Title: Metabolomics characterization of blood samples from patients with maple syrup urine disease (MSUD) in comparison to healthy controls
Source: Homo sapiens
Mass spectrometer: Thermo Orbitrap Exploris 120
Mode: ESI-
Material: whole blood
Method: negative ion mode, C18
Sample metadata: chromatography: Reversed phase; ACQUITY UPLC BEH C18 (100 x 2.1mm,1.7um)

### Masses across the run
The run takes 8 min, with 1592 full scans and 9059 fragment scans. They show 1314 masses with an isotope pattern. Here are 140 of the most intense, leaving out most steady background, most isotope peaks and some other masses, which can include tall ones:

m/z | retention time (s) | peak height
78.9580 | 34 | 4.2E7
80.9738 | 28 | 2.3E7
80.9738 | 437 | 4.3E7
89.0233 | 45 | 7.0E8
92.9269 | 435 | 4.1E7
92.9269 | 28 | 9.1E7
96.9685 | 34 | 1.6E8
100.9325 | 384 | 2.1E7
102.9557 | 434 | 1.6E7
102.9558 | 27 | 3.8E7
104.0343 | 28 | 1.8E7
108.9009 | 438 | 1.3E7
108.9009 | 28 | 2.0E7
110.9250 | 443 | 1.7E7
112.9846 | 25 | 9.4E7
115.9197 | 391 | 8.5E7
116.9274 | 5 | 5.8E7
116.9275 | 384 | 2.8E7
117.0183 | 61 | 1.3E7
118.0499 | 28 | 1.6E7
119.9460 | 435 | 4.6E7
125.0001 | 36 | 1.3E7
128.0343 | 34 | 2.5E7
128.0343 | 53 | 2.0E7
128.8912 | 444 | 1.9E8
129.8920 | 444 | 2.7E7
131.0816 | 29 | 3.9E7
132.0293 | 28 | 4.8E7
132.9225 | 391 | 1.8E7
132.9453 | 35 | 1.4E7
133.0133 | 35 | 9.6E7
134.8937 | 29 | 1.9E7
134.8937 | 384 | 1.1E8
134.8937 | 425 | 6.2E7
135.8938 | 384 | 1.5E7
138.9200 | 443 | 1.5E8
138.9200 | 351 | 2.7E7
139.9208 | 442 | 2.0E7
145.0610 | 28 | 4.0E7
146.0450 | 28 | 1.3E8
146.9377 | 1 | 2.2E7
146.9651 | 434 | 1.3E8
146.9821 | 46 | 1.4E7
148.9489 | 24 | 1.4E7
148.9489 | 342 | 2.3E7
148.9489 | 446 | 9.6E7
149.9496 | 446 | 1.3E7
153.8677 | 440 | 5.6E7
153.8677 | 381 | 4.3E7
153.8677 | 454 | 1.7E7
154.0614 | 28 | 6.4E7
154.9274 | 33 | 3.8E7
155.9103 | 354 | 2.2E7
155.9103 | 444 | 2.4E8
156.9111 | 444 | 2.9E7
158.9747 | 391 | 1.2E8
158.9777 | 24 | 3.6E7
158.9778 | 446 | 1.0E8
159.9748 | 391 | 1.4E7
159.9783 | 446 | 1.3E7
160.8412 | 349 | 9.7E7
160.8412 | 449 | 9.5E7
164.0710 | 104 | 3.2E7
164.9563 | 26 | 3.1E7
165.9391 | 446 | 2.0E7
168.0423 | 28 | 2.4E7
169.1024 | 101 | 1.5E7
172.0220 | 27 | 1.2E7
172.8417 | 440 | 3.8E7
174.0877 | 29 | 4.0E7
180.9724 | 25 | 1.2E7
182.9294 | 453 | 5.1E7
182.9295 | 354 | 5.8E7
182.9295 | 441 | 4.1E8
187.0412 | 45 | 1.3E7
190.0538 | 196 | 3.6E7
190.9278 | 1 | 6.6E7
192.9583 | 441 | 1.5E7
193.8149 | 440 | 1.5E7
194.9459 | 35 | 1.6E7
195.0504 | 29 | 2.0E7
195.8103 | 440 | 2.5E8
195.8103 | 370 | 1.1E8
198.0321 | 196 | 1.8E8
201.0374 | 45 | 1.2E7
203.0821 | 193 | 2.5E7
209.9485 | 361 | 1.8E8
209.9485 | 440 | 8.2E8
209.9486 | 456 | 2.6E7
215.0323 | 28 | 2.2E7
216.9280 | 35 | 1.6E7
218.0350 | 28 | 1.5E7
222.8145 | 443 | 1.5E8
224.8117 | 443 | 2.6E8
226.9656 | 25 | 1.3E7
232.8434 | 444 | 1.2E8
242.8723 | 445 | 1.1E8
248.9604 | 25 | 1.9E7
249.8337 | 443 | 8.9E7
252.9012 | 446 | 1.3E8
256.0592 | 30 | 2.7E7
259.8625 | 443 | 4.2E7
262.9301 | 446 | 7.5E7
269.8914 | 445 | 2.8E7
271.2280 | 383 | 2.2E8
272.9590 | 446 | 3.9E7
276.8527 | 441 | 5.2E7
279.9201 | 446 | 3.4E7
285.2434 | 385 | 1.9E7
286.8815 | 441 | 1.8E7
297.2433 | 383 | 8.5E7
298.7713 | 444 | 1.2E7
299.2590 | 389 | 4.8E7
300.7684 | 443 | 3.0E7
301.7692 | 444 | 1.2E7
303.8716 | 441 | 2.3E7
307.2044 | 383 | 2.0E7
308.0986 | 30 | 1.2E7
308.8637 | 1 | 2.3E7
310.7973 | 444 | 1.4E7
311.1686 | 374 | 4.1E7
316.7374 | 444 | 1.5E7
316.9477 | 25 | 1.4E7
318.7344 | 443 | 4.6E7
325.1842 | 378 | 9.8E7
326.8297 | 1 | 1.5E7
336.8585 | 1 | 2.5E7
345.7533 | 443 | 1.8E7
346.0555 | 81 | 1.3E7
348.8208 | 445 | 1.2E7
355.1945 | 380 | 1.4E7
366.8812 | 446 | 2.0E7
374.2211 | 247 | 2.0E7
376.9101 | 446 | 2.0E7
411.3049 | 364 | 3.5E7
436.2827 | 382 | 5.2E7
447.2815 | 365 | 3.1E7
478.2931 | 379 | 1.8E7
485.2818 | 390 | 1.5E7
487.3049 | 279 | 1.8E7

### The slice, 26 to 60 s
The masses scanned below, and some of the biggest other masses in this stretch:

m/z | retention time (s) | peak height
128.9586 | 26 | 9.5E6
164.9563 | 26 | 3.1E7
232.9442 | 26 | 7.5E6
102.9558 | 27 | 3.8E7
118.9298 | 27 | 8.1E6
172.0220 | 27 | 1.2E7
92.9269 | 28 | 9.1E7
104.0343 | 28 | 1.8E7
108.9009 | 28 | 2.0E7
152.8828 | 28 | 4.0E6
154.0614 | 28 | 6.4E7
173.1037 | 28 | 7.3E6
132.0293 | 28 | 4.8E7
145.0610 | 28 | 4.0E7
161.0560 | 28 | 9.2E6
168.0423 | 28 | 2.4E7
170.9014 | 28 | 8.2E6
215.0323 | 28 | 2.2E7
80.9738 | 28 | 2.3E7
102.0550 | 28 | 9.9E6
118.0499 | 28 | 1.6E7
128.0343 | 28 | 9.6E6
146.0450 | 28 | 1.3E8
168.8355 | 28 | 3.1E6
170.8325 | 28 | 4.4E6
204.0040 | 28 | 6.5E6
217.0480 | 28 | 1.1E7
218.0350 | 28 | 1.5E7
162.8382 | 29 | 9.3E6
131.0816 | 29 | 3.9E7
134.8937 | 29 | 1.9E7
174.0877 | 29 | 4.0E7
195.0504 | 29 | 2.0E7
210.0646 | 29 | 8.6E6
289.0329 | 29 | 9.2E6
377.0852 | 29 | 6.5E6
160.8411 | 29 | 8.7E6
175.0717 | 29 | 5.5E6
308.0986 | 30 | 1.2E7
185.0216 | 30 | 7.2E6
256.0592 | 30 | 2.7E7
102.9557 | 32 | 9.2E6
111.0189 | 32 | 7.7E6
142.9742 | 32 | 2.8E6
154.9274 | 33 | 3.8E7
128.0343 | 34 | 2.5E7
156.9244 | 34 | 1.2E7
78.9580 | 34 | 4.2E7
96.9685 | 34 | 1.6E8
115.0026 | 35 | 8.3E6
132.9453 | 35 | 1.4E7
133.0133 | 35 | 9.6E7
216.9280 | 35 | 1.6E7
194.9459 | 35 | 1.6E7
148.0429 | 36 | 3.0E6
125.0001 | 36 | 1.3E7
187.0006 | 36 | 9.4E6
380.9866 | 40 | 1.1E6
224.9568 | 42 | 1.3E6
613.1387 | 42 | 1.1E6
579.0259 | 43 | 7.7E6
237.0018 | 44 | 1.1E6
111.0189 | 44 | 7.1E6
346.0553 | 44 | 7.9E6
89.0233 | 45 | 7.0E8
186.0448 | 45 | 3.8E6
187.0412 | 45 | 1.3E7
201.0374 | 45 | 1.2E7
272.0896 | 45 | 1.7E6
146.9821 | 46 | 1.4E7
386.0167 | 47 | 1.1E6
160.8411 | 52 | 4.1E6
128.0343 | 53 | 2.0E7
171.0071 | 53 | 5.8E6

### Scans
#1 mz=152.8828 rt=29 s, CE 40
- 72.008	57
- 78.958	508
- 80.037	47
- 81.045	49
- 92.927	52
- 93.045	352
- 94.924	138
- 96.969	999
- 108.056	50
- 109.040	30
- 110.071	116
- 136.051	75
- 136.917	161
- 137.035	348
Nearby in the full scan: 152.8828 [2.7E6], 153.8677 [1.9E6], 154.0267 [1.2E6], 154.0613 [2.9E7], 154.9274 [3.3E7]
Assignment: No annotation.

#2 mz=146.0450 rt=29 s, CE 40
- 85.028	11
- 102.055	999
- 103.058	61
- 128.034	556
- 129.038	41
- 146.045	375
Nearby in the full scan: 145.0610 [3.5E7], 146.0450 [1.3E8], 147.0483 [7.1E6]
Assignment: [M-H]- of C5H9NO4, probably glutamic acid, NC(CCC(=O)O)C(=O)O. Estimated probability 0.82. Class: Carboxylic acids and derivatives.
Structure candidates for C5H9NO4 [M-H]-, most likely first: glutamic acid, NC(CCC(=O)O)C(=O)O 82%; other 18%
Annotated peaks: 102.055 C4H8NO2-; 128.034 C5H6NO3-; 146.045 precursor

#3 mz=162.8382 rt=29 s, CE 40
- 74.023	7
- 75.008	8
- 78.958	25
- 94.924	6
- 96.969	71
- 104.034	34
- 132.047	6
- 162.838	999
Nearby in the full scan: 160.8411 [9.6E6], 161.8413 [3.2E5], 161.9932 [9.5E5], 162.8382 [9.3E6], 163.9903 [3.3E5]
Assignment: Unassigned.

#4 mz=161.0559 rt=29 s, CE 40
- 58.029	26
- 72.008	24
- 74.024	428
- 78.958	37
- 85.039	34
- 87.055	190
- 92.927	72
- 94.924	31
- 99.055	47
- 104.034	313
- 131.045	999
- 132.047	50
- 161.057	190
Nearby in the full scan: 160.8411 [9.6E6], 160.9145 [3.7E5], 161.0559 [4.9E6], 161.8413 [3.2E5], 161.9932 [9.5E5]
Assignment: [M-H]- of C5H10N2O4; a weak lead is Glycyl-serine, NCC(=O)NC(CO)C(=O)O or something close to it. Estimated probability 0.56. Class: Carboxylic acids and derivatives. The spectrum may be mixed.
Annotated peaks: 74.024 C2H4NO2-; 87.055 C3H7N2O-; 99.055 C4H7N2O-; 104.034 C3H6NO3-; 131.045 C4H7N2O3-; 161.057 precursor

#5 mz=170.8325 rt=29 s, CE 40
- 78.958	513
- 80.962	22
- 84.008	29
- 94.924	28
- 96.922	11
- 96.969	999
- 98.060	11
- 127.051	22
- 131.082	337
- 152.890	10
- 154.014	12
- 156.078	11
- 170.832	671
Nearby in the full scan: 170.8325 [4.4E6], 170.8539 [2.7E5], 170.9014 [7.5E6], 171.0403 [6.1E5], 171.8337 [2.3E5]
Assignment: Reads as inorganic or metal-containing ion. Estimated probability 0.80. The spectrum may be mixed.

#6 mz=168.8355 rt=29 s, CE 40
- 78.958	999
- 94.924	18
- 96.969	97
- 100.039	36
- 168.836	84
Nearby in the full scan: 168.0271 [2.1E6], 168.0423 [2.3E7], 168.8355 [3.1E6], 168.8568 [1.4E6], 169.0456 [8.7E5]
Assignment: Reads as inorganic or metal-containing ion. Estimated probability 0.80. The spectrum may be mixed.

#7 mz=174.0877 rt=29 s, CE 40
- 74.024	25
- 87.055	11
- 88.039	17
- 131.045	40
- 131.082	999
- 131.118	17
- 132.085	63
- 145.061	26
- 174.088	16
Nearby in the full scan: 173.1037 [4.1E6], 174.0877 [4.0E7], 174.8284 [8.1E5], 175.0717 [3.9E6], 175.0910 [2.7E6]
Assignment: [M-H]- of C6H13N3O3, probably Citrulline, NC(=O)NCCCC(N)C(=O)O. Estimated probability 0.75. Class: Carboxylic acids and derivatives.
Structure candidates for C6H13N3O3 [M-H]-, most likely first: Citrulline, NC(=O)NCCCC(N)C(=O)O 75%; other 25%
Annotated peaks: 131.082 C5H11N2O2-; 174.088 precursor

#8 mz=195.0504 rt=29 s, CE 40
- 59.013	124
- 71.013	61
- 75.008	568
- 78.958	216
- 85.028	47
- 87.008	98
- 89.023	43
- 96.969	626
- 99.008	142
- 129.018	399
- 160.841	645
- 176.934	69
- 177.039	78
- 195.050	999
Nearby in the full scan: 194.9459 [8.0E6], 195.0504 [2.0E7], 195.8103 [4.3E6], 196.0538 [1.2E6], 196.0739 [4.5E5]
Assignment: [M-H]- of C6H12O7; a weak lead is Gluconic acid, O=C(O)C(O)C(O)C(O)C(O)CO or something close to it.

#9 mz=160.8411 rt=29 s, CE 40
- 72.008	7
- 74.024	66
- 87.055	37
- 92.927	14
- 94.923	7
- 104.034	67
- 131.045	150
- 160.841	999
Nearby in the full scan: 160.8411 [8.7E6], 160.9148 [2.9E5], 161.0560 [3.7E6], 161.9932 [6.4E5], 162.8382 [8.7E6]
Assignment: Unknown.

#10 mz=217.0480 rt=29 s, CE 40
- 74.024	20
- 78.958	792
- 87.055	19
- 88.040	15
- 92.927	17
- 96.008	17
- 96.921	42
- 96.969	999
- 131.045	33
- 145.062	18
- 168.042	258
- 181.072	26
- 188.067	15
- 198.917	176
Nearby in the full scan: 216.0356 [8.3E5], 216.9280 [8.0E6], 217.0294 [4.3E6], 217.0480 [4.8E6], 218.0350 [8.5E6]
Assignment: Reads as inorganic or metal-containing ion. Estimated probability 0.80. The spectrum may be mixed.

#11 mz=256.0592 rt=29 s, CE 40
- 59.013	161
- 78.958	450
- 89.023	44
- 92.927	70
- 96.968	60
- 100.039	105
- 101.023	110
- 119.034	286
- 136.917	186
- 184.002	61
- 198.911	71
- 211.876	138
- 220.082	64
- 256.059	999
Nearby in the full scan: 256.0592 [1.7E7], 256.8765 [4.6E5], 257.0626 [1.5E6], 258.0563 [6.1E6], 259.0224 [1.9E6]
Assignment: Precursor loses HCl to 220.082.

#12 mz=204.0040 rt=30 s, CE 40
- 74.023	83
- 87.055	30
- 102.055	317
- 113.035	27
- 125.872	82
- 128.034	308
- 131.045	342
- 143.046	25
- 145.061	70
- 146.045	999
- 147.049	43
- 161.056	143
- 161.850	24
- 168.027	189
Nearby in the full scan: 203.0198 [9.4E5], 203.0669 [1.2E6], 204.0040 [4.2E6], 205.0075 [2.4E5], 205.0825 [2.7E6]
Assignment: Precursor loses HCl to 168.027.

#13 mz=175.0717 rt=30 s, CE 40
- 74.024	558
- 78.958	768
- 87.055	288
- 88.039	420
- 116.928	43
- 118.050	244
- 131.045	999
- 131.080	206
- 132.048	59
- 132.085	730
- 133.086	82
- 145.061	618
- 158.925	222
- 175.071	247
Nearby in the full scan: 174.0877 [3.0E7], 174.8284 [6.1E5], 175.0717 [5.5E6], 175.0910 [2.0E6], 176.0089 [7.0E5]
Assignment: Ion formula probably C6H11N2O4-. Estimated probability 0.54.
Structure candidates for C6H12N2O4 [M-H]-, most likely first: Glycyl-dl-threonine, CC(O)C(NC(=O)CN)C(=O)O 17%; H-Thr-Gly-OH, CC(O)C(N)C(=O)NCC(=O)O 3%; other 80%
Annotated peaks: 74.024 C2H4NO2-; 87.055 C3H7N2O-; 88.039 C3H6NO2-; 118.050 C4H8NO3-; 131.045 C4H7N2O3-; 145.061 C5H9N2O3-; 175.071 precursor

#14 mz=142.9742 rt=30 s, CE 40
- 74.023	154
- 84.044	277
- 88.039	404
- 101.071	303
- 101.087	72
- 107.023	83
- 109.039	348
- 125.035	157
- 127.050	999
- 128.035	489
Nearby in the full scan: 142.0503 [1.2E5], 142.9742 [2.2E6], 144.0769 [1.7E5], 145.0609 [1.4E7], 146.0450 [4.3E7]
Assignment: No annotation.

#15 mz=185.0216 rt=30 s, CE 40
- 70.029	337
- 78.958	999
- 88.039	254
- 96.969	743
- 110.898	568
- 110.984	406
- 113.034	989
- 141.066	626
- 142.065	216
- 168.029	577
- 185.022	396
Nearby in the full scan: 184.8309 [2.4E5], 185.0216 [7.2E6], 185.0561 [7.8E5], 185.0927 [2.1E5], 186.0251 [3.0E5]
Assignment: The ion is C4H10O6P-. Another ion of the same compound would help confirm this.

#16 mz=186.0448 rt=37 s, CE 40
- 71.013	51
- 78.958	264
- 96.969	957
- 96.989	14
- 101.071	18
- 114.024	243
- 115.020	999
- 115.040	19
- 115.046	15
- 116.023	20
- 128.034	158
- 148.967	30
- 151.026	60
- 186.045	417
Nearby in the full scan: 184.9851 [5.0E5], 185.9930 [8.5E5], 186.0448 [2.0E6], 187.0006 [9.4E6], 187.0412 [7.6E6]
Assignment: No confident match or formula.

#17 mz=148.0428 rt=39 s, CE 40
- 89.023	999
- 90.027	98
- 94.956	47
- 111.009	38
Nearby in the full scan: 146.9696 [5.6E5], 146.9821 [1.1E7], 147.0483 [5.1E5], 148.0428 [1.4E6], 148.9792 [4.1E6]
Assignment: Ion C5H8NO4-, likely [M-H]- of C5H9NO4; structure open. The selected precursor is its M+2 isotope peak. Estimated probability 0.71.

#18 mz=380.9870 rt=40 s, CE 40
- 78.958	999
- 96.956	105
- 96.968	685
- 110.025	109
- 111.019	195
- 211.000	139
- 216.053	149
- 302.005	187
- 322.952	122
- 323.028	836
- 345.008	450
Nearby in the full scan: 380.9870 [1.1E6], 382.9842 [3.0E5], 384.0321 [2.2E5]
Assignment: Precursor loses HCl to 345.008.

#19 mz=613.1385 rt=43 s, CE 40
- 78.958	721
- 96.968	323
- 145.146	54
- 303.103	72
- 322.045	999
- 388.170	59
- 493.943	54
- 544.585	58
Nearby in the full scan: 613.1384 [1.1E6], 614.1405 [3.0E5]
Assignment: [M-H]- of C20H31N4O16P, probably CMP-N-acetyl-beta-neuraminate, CC(=O)NC1C(O)CC(OP(=O)(O)OCC2OC(n3ccc(N)nc3=O)C(O)C2O)(C(=O)O)OC1C(O)C(O)CO. Estimated probability 0.75. Class: Pyrimidine nucleotides.
Structure candidates for C20H31N4O16P [M-H]-, most likely first: CMP-N-acetyl-beta-neuraminate, CC(=O)NC1C(O)CC(OP(=O)(O)OCC2OC(n3ccc(N)nc3=O)C(O)C2O)(C(=O)O)OC1C(O)C(O)CO 75%; other 25%
Annotated peaks: 78.958 O3P- metaphosphate; 96.968 H2O4P- dihydrogen phosphate; 388.170 C16H26N3O8-

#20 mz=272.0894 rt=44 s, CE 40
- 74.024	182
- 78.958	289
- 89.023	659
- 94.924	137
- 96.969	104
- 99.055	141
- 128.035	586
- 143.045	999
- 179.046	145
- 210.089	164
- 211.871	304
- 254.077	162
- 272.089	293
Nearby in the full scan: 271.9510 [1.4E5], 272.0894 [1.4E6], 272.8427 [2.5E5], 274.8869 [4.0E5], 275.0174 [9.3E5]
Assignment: Candidate ion formulas, none certain: C10H14N3O6- 0.11. Precursor loses H2O to 254.077, C5H7NO3 to 143.045.

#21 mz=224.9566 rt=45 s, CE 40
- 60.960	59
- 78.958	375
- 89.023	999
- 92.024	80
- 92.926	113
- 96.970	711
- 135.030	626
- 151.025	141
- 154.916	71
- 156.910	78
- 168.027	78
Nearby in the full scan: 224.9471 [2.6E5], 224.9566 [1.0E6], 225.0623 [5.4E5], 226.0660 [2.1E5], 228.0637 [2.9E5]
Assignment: Not annotated.

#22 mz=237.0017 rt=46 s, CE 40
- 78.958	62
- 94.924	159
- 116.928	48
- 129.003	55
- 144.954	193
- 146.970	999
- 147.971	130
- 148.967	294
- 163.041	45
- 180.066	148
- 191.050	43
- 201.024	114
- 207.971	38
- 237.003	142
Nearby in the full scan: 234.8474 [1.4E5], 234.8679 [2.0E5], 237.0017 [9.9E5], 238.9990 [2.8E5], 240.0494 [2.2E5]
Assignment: Reads as inorganic or metal-containing ion. Estimated probability 0.80.

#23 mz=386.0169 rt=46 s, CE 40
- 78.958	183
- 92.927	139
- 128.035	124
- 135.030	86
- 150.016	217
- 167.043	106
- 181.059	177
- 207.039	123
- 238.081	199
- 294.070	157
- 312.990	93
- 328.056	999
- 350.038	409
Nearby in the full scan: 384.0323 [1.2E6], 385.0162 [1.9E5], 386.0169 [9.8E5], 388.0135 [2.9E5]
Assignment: Precursor loses HCl to 350.038.

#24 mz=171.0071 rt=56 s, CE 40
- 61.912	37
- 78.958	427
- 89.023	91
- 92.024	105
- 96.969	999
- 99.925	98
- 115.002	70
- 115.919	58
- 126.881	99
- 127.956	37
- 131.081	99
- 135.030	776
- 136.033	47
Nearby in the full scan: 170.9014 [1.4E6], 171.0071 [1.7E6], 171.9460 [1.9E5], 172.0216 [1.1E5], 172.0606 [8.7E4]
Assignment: Ion formula probably C5H4ClN4O-. Another ion of the same compound would help confirm this. Much of the strong signal is not assigned to this ion.

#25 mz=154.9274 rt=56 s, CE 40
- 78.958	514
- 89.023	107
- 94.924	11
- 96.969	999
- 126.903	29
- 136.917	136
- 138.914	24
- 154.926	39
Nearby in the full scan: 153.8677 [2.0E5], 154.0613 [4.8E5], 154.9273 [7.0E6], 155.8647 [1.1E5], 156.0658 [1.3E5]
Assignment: Reads as inorganic or metal-containing ion. Estimated probability 0.80.

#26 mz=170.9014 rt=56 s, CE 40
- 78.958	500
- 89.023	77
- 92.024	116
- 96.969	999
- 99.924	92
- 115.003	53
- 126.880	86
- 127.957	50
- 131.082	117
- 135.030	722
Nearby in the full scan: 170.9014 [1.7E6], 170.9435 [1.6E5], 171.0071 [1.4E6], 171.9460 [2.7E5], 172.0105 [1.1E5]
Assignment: Reads as inorganic or metal-containing ion. Estimated probability 0.80. The spectrum may be mixed.

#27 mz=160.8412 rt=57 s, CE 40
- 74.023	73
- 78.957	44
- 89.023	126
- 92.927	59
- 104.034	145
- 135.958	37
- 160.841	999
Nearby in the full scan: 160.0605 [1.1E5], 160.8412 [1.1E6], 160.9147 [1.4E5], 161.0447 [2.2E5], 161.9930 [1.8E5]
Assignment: Reads as inorganic or metal-containing ion. A better scan would help confirm this. Estimated probability 0.78.

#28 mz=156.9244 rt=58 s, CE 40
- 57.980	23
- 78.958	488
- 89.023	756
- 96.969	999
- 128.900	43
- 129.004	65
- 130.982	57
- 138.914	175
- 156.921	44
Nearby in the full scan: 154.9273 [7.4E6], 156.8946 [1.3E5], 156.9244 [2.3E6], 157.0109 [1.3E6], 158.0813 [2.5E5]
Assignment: Reads as inorganic or metal-containing ion. Estimated probability 0.80.

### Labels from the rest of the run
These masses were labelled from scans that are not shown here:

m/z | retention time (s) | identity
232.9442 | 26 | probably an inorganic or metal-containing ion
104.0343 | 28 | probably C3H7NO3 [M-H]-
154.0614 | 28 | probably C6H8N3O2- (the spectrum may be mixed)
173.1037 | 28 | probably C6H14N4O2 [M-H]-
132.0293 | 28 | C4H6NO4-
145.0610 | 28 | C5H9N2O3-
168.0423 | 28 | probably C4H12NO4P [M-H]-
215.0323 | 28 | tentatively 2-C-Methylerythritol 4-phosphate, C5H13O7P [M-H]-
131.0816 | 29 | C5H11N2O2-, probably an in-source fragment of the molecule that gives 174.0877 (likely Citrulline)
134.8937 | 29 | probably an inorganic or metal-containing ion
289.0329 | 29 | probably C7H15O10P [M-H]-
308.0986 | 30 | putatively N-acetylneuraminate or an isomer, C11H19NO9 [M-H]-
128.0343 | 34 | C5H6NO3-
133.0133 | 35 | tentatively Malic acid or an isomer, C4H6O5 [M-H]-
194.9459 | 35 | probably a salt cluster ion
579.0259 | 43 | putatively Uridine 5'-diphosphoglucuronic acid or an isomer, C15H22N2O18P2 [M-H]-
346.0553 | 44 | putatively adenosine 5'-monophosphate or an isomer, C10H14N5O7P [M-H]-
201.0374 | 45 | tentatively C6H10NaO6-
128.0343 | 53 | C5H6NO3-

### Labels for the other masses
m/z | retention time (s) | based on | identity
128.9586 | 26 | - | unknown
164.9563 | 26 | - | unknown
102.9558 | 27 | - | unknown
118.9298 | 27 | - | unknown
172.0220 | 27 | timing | probably [M-H+HCOONa]- of the molecule that gives 104.0343 (C3H7NO3)
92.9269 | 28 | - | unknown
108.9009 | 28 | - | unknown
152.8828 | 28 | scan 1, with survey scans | probably an isotope peak of 150.8858
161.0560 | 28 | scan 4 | tentatively Glycyl-serine or an isomer, C5H10N2O4 [M-H]- (the spectrum may be mixed)
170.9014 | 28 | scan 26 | probably an inorganic or metal-containing ion
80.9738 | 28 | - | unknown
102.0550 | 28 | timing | probably an in-source fragment of the molecule that gives 146.0450 (likely glutamic acid)
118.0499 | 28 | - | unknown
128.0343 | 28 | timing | probably [M-H-H2O]- of the molecule that gives 146.0450 (likely glutamic acid)
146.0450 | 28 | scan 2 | likely glutamic acid, C5H9NO4 [M-H]-
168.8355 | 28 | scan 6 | probably an inorganic or metal-containing ion
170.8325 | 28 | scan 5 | probably an inorganic or metal-containing ion
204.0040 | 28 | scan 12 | unknown
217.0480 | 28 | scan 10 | probably an inorganic or metal-containing ion
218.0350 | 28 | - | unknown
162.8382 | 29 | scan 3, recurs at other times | unknown (perhaps background, or a peak's tail)
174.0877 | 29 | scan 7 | likely Citrulline, C6H13N3O3 [M-H]-
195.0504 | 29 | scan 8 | tentatively Gluconic acid or an isomer, C6H12O7 [M-H]-
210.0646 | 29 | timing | probably [M+Cl]- of the molecule that gives 174.0877 (likely Citrulline)
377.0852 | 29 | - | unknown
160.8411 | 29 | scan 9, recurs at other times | unknown (perhaps background, or a peak's tail)
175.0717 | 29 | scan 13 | tentatively C6H11N2O4-
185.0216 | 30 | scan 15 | probably C4H10O6P-
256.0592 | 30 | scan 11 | unknown
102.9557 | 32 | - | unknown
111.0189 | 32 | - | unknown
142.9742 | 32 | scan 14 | unknown
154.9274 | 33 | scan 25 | probably an inorganic or metal-containing ion
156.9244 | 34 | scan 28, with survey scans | probably an isotope peak of 154.9274
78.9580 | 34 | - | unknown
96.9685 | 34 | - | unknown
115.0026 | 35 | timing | probably [M-H-H2O]- of the molecule that gives 133.0133 (tentatively Malic acid or an isomer)
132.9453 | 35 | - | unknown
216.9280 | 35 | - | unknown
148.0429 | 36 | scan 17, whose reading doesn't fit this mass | unknown
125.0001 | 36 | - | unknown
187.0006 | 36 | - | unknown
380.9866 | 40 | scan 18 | unknown
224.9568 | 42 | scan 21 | unknown
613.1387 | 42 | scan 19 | likely CMP-N-acetyl-beta-neuraminate, C20H31N4O16P [M-H]-
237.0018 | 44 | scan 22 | probably an inorganic or metal-containing ion
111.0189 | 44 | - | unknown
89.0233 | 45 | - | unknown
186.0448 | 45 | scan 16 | unknown
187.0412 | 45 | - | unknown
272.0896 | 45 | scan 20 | unknown
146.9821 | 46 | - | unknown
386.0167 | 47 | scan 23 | unknown
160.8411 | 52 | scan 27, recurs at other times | probably an inorganic or metal-containing ion (perhaps background, or a peak's tail)
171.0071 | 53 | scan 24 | tentatively C5H4ClN4O- (the spectrum may be mixed)

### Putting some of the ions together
- At 28 s, 2 masses probably come from one molecule, C3H7NO3: 104.0343 [M-H]- and 172.0220 [M-H+HCOONa]-.
- At 28 s, 3 masses probably come from one molecule, likely glutamic acid (C5H9NO4): 146.0450 [M-H]-, 128.0343 [M-H-H2O]- and 102.0550 fragment.
- At 29 s, 3 masses probably come from one molecule, likely Citrulline (C6H13N3O3): 174.0877 [M-H]-, 210.0646 [M+Cl]- and 131.0816 fragment.
- At 35 s, 2 masses probably come from one molecule, tentatively Malic acid or an isomer (C4H6O5): 133.0133 [M-H]- and 115.0026 [M-H-H2O]-.